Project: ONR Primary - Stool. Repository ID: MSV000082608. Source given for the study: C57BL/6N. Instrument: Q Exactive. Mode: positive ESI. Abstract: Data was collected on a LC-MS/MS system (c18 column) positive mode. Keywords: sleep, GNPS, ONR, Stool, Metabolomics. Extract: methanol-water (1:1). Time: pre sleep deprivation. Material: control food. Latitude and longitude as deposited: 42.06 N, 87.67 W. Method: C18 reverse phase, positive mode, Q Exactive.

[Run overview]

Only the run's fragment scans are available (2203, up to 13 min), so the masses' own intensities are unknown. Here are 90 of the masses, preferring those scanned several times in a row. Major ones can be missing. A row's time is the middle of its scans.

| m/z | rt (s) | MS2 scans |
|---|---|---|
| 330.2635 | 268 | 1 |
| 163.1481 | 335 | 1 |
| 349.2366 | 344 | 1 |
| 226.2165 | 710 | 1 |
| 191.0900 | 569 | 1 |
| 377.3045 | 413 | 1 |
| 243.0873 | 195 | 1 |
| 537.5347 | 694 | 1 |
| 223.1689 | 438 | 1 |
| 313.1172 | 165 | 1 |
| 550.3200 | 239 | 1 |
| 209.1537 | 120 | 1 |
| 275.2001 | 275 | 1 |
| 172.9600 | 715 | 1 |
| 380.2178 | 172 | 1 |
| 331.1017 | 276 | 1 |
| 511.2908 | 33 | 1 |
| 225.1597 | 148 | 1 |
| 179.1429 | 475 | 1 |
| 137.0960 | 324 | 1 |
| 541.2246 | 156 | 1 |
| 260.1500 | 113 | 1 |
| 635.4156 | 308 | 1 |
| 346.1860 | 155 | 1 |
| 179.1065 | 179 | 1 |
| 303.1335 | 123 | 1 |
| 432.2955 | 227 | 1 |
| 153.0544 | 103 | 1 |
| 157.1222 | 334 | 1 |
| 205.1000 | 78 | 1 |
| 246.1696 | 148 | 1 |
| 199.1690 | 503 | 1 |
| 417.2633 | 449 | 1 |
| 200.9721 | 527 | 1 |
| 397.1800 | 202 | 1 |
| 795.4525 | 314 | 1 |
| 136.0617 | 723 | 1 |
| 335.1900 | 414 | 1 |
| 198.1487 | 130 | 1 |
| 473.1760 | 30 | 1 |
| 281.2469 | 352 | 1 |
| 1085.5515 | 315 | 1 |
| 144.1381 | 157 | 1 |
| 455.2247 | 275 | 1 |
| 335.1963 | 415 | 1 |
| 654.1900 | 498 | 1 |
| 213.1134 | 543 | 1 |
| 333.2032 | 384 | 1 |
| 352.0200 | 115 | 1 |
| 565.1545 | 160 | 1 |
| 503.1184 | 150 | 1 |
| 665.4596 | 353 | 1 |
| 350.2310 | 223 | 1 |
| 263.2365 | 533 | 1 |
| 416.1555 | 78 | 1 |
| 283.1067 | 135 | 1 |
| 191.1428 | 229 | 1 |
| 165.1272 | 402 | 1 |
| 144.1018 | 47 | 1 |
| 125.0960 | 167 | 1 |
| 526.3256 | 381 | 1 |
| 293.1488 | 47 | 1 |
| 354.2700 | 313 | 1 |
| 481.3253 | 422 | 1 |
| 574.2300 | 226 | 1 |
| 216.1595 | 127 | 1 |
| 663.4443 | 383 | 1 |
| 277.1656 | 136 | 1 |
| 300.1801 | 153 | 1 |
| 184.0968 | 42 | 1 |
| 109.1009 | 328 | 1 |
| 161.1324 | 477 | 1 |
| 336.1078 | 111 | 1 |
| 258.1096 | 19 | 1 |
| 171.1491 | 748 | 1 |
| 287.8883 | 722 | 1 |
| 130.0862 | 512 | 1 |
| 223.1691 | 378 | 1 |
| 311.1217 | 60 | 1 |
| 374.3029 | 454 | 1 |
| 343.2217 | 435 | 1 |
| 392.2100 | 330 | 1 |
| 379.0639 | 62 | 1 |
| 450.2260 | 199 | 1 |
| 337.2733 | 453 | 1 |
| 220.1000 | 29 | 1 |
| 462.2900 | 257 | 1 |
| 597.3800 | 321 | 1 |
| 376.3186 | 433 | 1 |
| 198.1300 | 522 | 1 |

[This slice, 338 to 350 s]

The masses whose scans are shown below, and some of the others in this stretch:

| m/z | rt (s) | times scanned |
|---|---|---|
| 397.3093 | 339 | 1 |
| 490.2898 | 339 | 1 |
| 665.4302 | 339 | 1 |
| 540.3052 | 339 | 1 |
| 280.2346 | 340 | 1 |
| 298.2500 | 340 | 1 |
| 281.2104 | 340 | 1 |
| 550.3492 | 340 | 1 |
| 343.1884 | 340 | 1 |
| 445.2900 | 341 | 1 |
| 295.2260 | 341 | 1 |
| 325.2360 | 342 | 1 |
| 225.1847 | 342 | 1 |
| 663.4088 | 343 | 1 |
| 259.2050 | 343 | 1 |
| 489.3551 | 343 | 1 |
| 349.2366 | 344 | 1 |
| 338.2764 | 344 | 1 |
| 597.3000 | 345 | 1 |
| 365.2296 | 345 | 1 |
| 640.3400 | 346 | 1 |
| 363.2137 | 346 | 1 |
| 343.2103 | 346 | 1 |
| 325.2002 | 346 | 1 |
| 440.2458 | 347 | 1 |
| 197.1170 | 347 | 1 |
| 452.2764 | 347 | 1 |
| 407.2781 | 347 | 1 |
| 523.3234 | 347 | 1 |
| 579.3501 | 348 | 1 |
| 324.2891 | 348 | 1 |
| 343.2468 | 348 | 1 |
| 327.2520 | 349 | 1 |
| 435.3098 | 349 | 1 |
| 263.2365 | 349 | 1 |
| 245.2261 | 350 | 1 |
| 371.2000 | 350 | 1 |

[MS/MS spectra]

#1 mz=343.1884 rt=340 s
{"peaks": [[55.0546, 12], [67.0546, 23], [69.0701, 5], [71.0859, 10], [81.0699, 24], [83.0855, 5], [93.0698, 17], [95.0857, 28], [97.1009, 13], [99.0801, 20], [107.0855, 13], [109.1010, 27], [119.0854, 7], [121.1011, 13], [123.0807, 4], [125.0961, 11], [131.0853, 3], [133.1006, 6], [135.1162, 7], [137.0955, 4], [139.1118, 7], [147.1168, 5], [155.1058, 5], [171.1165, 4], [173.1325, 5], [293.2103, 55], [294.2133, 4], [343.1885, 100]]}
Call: Best ion formula, uncertain: C21H27O4+. This spectrum alone may not be enough to confirm it. (p = 0.67).
Fragment ions:
- m/z 55.0546 C4H7+
- m/z 67.0546 C5H7+
- m/z 69.0701 C5H9+
- m/z 71.0859 C5H11+
- m/z 81.0699 C6H9+
- m/z 83.0855 C6H11+
- m/z 93.0698 C7H9+
- m/z 95.0857 C7H11+
- m/z 97.1009 C7H13+
- m/z 99.0801 C6H11O+
- m/z 107.0855 C8H11+
- m/z 109.1010 C8H13+
- m/z 119.0854 C9H11+
- m/z 121.1011 C9H13+
- m/z 123.0807 C8H11O+
- m/z 125.0961 C8H13O+
- m/z 131.0853 C10H11+
- m/z 133.1006 C10H13+
- m/z 135.1162 C10H15+
- m/z 137.0955 C9H13O+
- m/z 139.1118 C9H15O+
- m/z 147.1168 C11H15+
- m/z 155.1058 C9H15O2+
- m/z 171.1165 C13H15+
- m/z 173.1325 C13H17+
- m/z 343.1885 precursor

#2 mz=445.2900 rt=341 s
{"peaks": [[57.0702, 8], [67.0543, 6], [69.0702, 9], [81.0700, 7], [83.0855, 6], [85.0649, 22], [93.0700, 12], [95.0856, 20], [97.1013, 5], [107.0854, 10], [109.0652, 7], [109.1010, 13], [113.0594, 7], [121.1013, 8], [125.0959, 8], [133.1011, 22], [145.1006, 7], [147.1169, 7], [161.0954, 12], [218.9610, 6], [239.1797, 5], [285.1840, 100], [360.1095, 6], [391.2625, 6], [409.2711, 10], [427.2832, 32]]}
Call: By mass alone: 147.1169 C11H15+, 145.1006 C11H13+, 133.1011 C10H13+, 125.0959 C8H13O+, 121.1013 C9H13+, 113.0594 C6H9O2+, 109.1010 C8H13+, 109.0652 C7H9O+, 107.0854 C8H11+, 95.0856 C7H11+, 93.0700 C7H9+, 85.0649 C5H9O+, 83.0855 C6H11+, 81.0700 C6H9+, 69.0702 C5H9+, 67.0543 C5H7+, 57.0702 C4H9+.

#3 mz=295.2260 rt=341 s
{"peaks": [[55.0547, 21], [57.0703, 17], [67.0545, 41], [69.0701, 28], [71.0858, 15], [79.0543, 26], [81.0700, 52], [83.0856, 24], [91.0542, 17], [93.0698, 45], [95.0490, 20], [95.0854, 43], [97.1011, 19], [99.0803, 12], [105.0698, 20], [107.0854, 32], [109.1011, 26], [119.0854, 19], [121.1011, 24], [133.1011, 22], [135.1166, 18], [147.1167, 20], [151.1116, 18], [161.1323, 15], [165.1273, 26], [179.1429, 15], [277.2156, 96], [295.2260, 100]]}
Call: The ion is C18H31O3+. (p = 1.00).
Fragment ions:
- m/z 55.0547 C4H7+
- m/z 57.0703 C4H9+
- m/z 67.0545 C5H7+
- m/z 69.0701 C5H9+
- m/z 71.0858 C5H11+
- m/z 79.0543 C6H7+
- m/z 81.0700 C6H9+
- m/z 83.0856 C6H11+
- m/z 91.0542 C7H7+
- m/z 93.0698 C7H9+
- m/z 95.0490 C6H7O+
- m/z 95.0854 C7H11+
- m/z 97.1011 C7H13+
- m/z 99.0803 C6H11O+
- m/z 105.0698 C8H9+
- m/z 107.0854 C8H11+
- m/z 109.1011 C8H13+
- m/z 119.0854 C9H11+
- m/z 121.1011 C9H13+
- m/z 133.1011 C10H13+
- m/z 135.1166 C10H15+
- m/z 147.1167 C11H15+
- m/z 151.1116 C10H15O+
- m/z 161.1323 C12H17+
- m/z 165.1273 C11H17O+
- m/z 179.1429 C12H19O+
- m/z 277.2156 C18H29O2+
- m/z 295.2260 precursor

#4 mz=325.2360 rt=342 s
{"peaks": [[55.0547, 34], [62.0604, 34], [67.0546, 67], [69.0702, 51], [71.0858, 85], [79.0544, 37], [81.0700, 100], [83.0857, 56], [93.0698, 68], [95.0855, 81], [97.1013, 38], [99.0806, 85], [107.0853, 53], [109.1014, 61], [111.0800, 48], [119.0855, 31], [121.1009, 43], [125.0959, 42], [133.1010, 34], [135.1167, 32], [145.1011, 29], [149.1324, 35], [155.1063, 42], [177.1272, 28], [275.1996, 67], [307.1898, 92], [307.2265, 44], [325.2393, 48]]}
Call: Best ion formula, uncertain: C19H33O4+. (p = 0.81).
Fragment ions:
- m/z 55.0547 C4H7+
- m/z 67.0546 C5H7+
- m/z 69.0702 C5H9+
- m/z 71.0858 C5H11+
- m/z 79.0544 C6H7+
- m/z 81.0700 C6H9+
- m/z 83.0857 C6H11+
- m/z 93.0698 C7H9+
- m/z 95.0855 C7H11+
- m/z 97.1013 C7H13+
- m/z 99.0806 C6H11O+
- m/z 107.0853 C8H11+
- m/z 109.1014 C8H13+
- m/z 111.0800 C7H11O+
- m/z 119.0855 C9H11+
- m/z 121.1009 C9H13+
- m/z 125.0959 C8H13O+
- m/z 133.1010 C10H13+
- m/z 135.1167 C10H15+
- m/z 145.1011 C11H13+
- m/z 149.1324 C11H17+
- m/z 155.1063 C9H15O2+
- m/z 177.1272 C12H17O+
- m/z 275.1996 C18H27O2+
- m/z 307.2265 C19H31O3+
- m/z 325.2393 precursor

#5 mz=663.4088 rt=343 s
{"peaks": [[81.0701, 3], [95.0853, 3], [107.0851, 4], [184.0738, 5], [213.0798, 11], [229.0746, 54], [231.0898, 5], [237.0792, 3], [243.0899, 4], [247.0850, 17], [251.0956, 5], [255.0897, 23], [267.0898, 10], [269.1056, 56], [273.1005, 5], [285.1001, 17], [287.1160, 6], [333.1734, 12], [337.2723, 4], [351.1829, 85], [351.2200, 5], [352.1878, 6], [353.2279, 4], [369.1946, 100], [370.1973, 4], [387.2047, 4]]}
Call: Candidate ion formulas, none certain: C29H65N2O10P2+ 0.10.

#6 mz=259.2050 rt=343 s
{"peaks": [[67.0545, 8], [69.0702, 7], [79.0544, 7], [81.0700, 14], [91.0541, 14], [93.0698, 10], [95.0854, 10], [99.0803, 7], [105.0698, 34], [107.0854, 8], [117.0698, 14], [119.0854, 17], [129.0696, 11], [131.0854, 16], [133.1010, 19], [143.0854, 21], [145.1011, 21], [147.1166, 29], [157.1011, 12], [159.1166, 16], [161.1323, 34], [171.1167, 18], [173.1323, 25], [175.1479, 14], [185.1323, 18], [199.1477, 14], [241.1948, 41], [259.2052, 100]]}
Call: The ion is C18H27O+. (p = 1.00). Likely class: Fatty Acyls.
Fragment ions:
- m/z 67.0545 C5H7+
- m/z 69.0702 C5H9+
- m/z 79.0544 C6H7+
- m/z 81.0700 C6H9+
- m/z 91.0541 C7H7+
- m/z 93.0698 C7H9+
- m/z 95.0854 C7H11+
- m/z 99.0803 C6H11O+
- m/z 105.0698 C8H9+
- m/z 107.0854 C8H11+
- m/z 117.0698 C9H9+
- m/z 119.0854 C9H11+
- m/z 129.0696 C10H9+
- m/z 131.0854 C10H11+
- m/z 133.1010 C10H13+
- m/z 143.0854 C11H11+
- m/z 145.1011 C11H13+
- m/z 147.1166 C11H15+
- m/z 157.1011 C12H13+
- m/z 159.1166 C12H15+
- m/z 161.1323 C12H17+
- m/z 171.1167 C13H15+
- m/z 173.1323 C13H17+
- m/z 175.1479 C13H19+
- m/z 185.1323 C14H17+
- m/z 199.1477 C15H19+
- m/z 241.1948 C18H25+
- m/z 259.2052 precursor

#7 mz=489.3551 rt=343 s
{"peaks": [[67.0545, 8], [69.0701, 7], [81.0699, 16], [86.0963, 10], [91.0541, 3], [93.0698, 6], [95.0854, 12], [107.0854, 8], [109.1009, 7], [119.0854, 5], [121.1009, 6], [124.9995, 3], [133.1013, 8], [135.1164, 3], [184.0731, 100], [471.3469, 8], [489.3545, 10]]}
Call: Candidate ion formulas, none certain: C30H49O5+ 0.79. Assuming C30H49O5+: assigned product ions: 471.3469 C30H47O4+, 133.1013 C10H13+, 121.1009 C9H13+, 119.0854 C9H11+, 109.1009 C8H13+, 107.0854 C8H11+, 95.0854 C7H11+, 93.0698 C7H9+, 81.0699 C6H9+, 69.0701 C5H9+, 67.0545 C5H7+.

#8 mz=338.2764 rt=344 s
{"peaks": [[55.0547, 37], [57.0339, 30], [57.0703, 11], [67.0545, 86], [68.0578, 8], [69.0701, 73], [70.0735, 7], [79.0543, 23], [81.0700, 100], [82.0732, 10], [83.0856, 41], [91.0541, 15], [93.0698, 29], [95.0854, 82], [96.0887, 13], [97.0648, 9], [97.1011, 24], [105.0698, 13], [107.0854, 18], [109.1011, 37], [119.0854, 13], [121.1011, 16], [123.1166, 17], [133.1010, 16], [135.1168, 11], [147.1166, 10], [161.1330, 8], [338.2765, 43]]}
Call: Tentatively the lipid MG 18:2 (C21H38O4, [M+H-H2O]+). The selected precursor is its M+1 isotope peak. (p = 0.65)

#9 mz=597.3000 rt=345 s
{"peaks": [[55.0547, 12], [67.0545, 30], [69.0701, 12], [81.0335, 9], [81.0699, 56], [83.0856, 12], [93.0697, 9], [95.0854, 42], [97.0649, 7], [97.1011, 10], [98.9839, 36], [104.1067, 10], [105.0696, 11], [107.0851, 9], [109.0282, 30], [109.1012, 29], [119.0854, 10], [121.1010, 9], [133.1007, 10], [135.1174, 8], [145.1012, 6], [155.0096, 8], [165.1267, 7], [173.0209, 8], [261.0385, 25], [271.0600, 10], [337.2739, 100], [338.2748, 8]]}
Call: Tentatively the lipid LPI 18:2 (C27H49O12P, [M+H]+). (p = 0.61).
Fragment ions:
- m/z 55.0547 C4H7+
- m/z 67.0545 C5H7+
- m/z 69.0701 C5H9+
- m/z 81.0335 C5H5O+
- m/z 81.0699 C6H9+
- m/z 83.0856 C6H11+
- m/z 93.0697 C7H9+
- m/z 95.0854 C7H11+
- m/z 97.0649 C6H9O+
- m/z 97.1011 C7H13+
- m/z 98.9839 H4O4P+
- m/z 105.0696 C8H9+
- m/z 107.0851 C8H11+
- m/z 109.0282 C6H5O2+
- m/z 109.1012 C8H13+
- m/z 119.0854 C9H11+
- m/z 121.1010 C9H13+
- m/z 133.1007 C10H13+
- m/z 135.1174 C10H15+
- m/z 145.1012 C11H13+
- m/z 155.0096 C3H8O5P+
- m/z 165.1267 C11H17O+
- m/z 173.0209 C3H10O6P+
- m/z 261.0385 C13H9O6+
- m/z 271.0600 C15H11O5+
- m/z 337.2739 C21H37O3+

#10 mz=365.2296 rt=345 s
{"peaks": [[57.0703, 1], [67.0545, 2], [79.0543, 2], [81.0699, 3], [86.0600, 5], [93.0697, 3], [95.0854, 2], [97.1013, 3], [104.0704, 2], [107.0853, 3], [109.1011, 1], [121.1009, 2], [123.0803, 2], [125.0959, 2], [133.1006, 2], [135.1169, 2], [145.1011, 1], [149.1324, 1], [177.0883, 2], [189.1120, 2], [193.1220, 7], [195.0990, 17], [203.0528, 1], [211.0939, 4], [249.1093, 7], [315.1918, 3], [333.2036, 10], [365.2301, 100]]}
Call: Ion C19H34NaO5+, likely [M+Na]+ of C19H34O5; structure open. This ion alone may not settle the call. (p = 0.79).
Fragment ions:
- m/z 57.0703 C4H9+
- m/z 67.0545 C5H7+
- m/z 79.0543 C6H7+
- m/z 81.0699 C6H9+
- m/z 93.0697 C7H9+
- m/z 95.0854 C7H11+
- m/z 97.1013 C7H13+
- m/z 107.0853 C8H11+
- m/z 109.1011 C8H13+
- m/z 121.1009 C9H13+
- m/z 123.0803 C8H11O+
- m/z 125.0959 C8H13O+
- m/z 133.1006 C10H13+
- m/z 135.1169 C10H15+
- m/z 145.1011 C11H13+
- m/z 149.1324 C11H17+
- m/z 177.0883 C9H14NaO2+
- m/z 189.1120 C9H17O4+
- m/z 193.1220 C12H17O2+
- m/z 195.0990 C9H16NaO3+
- m/z 211.0939 C9H16NaO4+
- m/z 249.1093 C12H18NaO4+
- m/z 333.2036 C18H30NaO4+
- m/z 365.2301 precursor

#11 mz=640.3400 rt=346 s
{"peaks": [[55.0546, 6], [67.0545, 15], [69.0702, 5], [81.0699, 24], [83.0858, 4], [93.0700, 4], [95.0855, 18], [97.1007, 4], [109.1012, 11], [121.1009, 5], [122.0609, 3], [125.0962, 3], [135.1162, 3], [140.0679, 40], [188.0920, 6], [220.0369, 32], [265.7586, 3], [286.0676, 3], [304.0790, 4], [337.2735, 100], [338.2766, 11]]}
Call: By mass alone: 121.1009 C9H13+, 109.1012 C8H13+, 95.0855 C7H11+, 81.0699 C6H9+, 69.0702 C5H9+, 67.0545 C5H7+, 55.0546 C4H7+.

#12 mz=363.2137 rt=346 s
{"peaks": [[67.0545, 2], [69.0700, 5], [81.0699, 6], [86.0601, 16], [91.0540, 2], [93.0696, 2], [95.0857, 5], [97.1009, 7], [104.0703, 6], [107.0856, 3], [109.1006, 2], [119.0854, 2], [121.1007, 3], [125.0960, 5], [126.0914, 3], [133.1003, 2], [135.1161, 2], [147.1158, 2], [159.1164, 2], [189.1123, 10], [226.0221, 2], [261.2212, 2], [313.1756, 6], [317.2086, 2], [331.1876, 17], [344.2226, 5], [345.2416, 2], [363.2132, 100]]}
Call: Best ion formula, uncertain: C19H32NaO5+. This ion alone may not settle the call. (p = 0.66).
Fragment ions:
- m/z 67.0545 C5H7+
- m/z 69.0700 C5H9+
- m/z 81.0699 C6H9+
- m/z 91.0540 C7H7+
- m/z 93.0696 C7H9+
- m/z 95.0857 C7H11+
- m/z 97.1009 C7H13+
- m/z 107.0856 C8H11+
- m/z 109.1006 C8H13+
- m/z 119.0854 C9H11+
- m/z 121.1007 C9H13+
- m/z 125.0960 C8H13O+
- m/z 133.1003 C10H13+
- m/z 135.1161 C10H15+
- m/z 147.1158 C11H15+
- m/z 159.1164 C12H15+
- m/z 189.1123 C9H17O4+
- m/z 261.2212 C18H29O+
- m/z 317.2086 C18H30NaO3+
- m/z 331.1876 C18H28NaO4+
- m/z 363.2132 precursor

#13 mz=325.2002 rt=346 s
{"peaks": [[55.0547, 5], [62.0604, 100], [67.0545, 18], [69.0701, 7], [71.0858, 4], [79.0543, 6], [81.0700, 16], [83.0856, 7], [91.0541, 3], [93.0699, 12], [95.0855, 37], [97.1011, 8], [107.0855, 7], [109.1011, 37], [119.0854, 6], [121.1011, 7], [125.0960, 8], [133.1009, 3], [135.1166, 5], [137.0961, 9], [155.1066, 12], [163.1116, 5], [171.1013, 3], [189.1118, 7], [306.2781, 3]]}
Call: Best ion formula, uncertain: C18H29O5+. This ion alone may not settle the call. (p = 0.83).
Fragment ions:
- m/z 55.0547 C4H7+
- m/z 67.0545 C5H7+
- m/z 69.0701 C5H9+
- m/z 71.0858 C5H11+
- m/z 79.0543 C6H7+
- m/z 81.0700 C6H9+
- m/z 83.0856 C6H11+
- m/z 93.0699 C7H9+
- m/z 95.0855 C7H11+
- m/z 97.1011 C7H13+
- m/z 107.0855 C8H11+
- m/z 109.1011 C8H13+
- m/z 119.0854 C9H11+
- m/z 121.1011 C9H13+
- m/z 125.0960 C8H13O+
- m/z 135.1166 C10H15+
- m/z 137.0961 C9H13O+
- m/z 155.1066 C9H15O2+
- m/z 163.1116 C11H15O+
- m/z 189.1118 C9H17O4+

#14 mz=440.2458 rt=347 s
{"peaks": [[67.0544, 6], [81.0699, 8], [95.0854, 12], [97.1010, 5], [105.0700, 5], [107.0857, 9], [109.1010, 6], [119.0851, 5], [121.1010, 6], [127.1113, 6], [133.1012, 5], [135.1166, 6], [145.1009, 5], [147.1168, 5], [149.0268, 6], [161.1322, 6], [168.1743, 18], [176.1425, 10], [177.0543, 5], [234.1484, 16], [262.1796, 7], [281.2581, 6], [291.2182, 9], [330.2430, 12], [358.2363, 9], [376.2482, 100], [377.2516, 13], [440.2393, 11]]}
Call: Candidate ion formulas, none certain: C23H38NO5S+ 0.89. Assuming C23H38NO5S+: fragments: 376.2482 C22H34NO4+, 358.2363 C22H32NO3+, 330.2430 C21H32NO2+, 262.1796 C16H24NO2+, 234.1484 C14H20NO2+, 177.0543 C10H9O3+, 176.1425 C12H18N+, 168.1743 C11H22N+, 161.1322 C12H17+, 149.0268 C5H9O3S+, 147.1168 C11H15+, 145.1009 C11H13+, 135.1166 C10H15+, 133.1012 C10H13+, 127.1113 C8H15O+, 121.1010 C9H13+, 119.0851 C9H11+, 109.1010 C8H13+, 107.0857 C8H11+, 105.0700 C8H9+, 97.1010 C7H13+, 95.0854 C7H11+, 81.0699 C6H9+, 67.0544 C5H7+.

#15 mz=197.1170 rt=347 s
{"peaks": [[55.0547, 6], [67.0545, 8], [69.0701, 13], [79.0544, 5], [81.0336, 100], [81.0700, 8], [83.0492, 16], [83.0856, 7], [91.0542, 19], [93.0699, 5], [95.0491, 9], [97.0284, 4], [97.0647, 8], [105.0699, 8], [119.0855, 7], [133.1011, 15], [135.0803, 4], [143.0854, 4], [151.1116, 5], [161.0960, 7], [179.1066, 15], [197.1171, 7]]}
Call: Ion C11H17O3+, likely [M+H]+ of C11H16O3; structure open. (p = 0.96).
Ranked candidates for C11H16O3 [M+H]+:
- 0.15 7-(furan-2-yl)heptanoic acid, O=C(O)CCCCCCc1ccco1 (in silico)
- 0.85 none of these
Fragment ions:
- m/z 55.0547 C4H7+
- m/z 67.0545 C5H7+
- m/z 69.0701 C5H9+
- m/z 79.0544 C6H7+
- m/z 81.0336 C5H5O+
- m/z 81.0700 C6H9+
- m/z 83.0492 C5H7O+
- m/z 83.0856 C6H11+
- m/z 91.0542 C7H7+
- m/z 93.0699 C7H9+
- m/z 95.0491 C6H7O+
- m/z 97.0647 C6H9O+
- m/z 105.0699 C8H9+
- m/z 119.0855 C9H11+
- m/z 133.1011 C10H13+
- m/z 151.1116 C10H15O+
- m/z 161.0960 C11H13O+
- m/z 179.1066 C11H15O2+
- m/z 197.1171 precursor

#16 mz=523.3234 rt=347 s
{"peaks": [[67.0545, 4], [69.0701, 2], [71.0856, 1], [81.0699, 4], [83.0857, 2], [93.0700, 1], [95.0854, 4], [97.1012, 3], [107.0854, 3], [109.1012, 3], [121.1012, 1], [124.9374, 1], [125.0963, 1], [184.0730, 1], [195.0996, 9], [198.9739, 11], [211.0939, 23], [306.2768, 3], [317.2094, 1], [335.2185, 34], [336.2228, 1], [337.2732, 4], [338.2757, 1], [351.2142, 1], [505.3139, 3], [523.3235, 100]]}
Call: Ion C27H48NaO8+, likely [M+Na]+ of C27H48O8; structure open. (p = 0.75).
Fragment ions:
- m/z 67.0545 C5H7+
- m/z 69.0701 C5H9+
- m/z 81.0699 C6H9+
- m/z 83.0857 C6H11+
- m/z 95.0854 C7H11+
- m/z 97.1012 C7H13+
- m/z 107.0854 C8H11+
- m/z 109.1012 C8H13+
- m/z 121.1012 C9H13+
- m/z 195.0996 C9H16NaO3+
- m/z 211.0939 C9H16NaO4+
- m/z 335.2185 C18H32NaO4+
- m/z 337.2732 C21H37O3+
- m/z 505.3139 C27H46NaO7+
- m/z 523.3235 precursor

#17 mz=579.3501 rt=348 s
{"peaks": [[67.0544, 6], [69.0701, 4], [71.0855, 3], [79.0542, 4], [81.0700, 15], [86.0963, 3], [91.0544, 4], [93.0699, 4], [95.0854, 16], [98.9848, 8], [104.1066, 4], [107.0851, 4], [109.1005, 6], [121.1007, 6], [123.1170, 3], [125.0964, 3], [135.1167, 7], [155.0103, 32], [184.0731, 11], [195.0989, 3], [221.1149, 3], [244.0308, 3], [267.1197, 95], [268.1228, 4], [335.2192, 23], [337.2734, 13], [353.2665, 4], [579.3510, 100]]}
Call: Candidate ion formulas, none certain: C30H52NaO9+ 0.19. By mass alone: 135.1167 C10H15+, 121.1007 C9H13+, 109.1005 C8H13+, 95.0854 C7H11+, 81.0700 C6H9+, 67.0544 C5H7+.

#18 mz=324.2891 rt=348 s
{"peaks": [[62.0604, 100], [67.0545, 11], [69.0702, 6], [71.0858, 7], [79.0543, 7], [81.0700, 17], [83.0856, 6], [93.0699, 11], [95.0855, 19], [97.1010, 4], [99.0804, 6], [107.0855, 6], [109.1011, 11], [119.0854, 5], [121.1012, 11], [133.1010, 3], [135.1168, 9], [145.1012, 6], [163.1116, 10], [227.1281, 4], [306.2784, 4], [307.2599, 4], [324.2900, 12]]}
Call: [M+H]+ of NAE 18:2, C20H37NO2. (p = 0.92).
Fragment ions:
- m/z 62.0604 C2H8NO+
- m/z 67.0545 C5H7+
- m/z 69.0702 C5H9+
- m/z 71.0858 C5H11+
- m/z 79.0543 C6H7+
- m/z 81.0700 C6H9+
- m/z 83.0856 C6H11+
- m/z 93.0699 C7H9+
- m/z 95.0855 C7H11+
- m/z 99.0804 C6H11O+
- m/z 107.0855 C8H11+
- m/z 109.1011 C8H13+
- m/z 119.0854 C9H11+
- m/z 121.1012 C9H13+
- m/z 135.1168 C10H15+
- m/z 145.1012 C11H13+
- m/z 163.1116 C11H15O+
- m/z 324.2900 precursor

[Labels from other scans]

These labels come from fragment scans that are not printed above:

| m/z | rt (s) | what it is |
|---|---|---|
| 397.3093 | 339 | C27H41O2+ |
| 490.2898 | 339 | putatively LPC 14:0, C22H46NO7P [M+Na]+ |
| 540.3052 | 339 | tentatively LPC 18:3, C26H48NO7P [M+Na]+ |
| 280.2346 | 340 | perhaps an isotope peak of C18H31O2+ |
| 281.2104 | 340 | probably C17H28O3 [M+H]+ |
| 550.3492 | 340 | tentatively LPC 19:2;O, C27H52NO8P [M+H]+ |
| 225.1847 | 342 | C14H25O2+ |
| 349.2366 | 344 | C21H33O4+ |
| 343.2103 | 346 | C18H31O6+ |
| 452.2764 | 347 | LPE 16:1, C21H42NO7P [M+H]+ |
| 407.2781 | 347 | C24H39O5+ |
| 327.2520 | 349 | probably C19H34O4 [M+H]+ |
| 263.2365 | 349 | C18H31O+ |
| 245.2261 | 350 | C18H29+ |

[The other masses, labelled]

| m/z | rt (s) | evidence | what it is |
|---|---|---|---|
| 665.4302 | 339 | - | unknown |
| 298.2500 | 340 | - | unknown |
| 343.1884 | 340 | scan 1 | tentatively C21H27O4+ |
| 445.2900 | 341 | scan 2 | unknown |
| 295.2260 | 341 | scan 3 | C18H31O3+ |
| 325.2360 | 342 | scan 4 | tentatively C19H33O4+ |
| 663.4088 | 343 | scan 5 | unknown |
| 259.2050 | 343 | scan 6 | C18H27O+ |
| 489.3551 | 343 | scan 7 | unknown |
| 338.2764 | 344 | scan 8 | perhaps an isotope peak of C21H37O3+ |
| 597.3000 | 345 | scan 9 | tentatively LPI 18:2, C27H49O12P [M+H]+ |
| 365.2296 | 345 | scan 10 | probably C19H34O5 [M+Na]+ |
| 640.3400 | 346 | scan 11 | unknown |
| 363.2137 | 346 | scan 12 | tentatively C19H32NaO5+ |
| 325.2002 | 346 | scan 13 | tentatively C18H29O5+ |
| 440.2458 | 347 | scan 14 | unknown |
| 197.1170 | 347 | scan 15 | probably C11H16O3 [M+H]+ |
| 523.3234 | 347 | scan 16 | probably C27H48O8 [M+Na]+ |
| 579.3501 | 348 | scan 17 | unknown |
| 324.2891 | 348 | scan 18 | NAE 18:2, C20H37NO2 [M+H]+ |
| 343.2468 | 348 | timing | probably [M+H]+ of the molecule that gives 365.2296 (C19H34O5) |
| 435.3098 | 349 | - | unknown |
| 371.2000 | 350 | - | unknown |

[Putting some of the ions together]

- At 345 s, 2 masses probably come from one molecule, C19H34O5: 365.2296 [M+Na]+ and 343.2468 [M+H]+.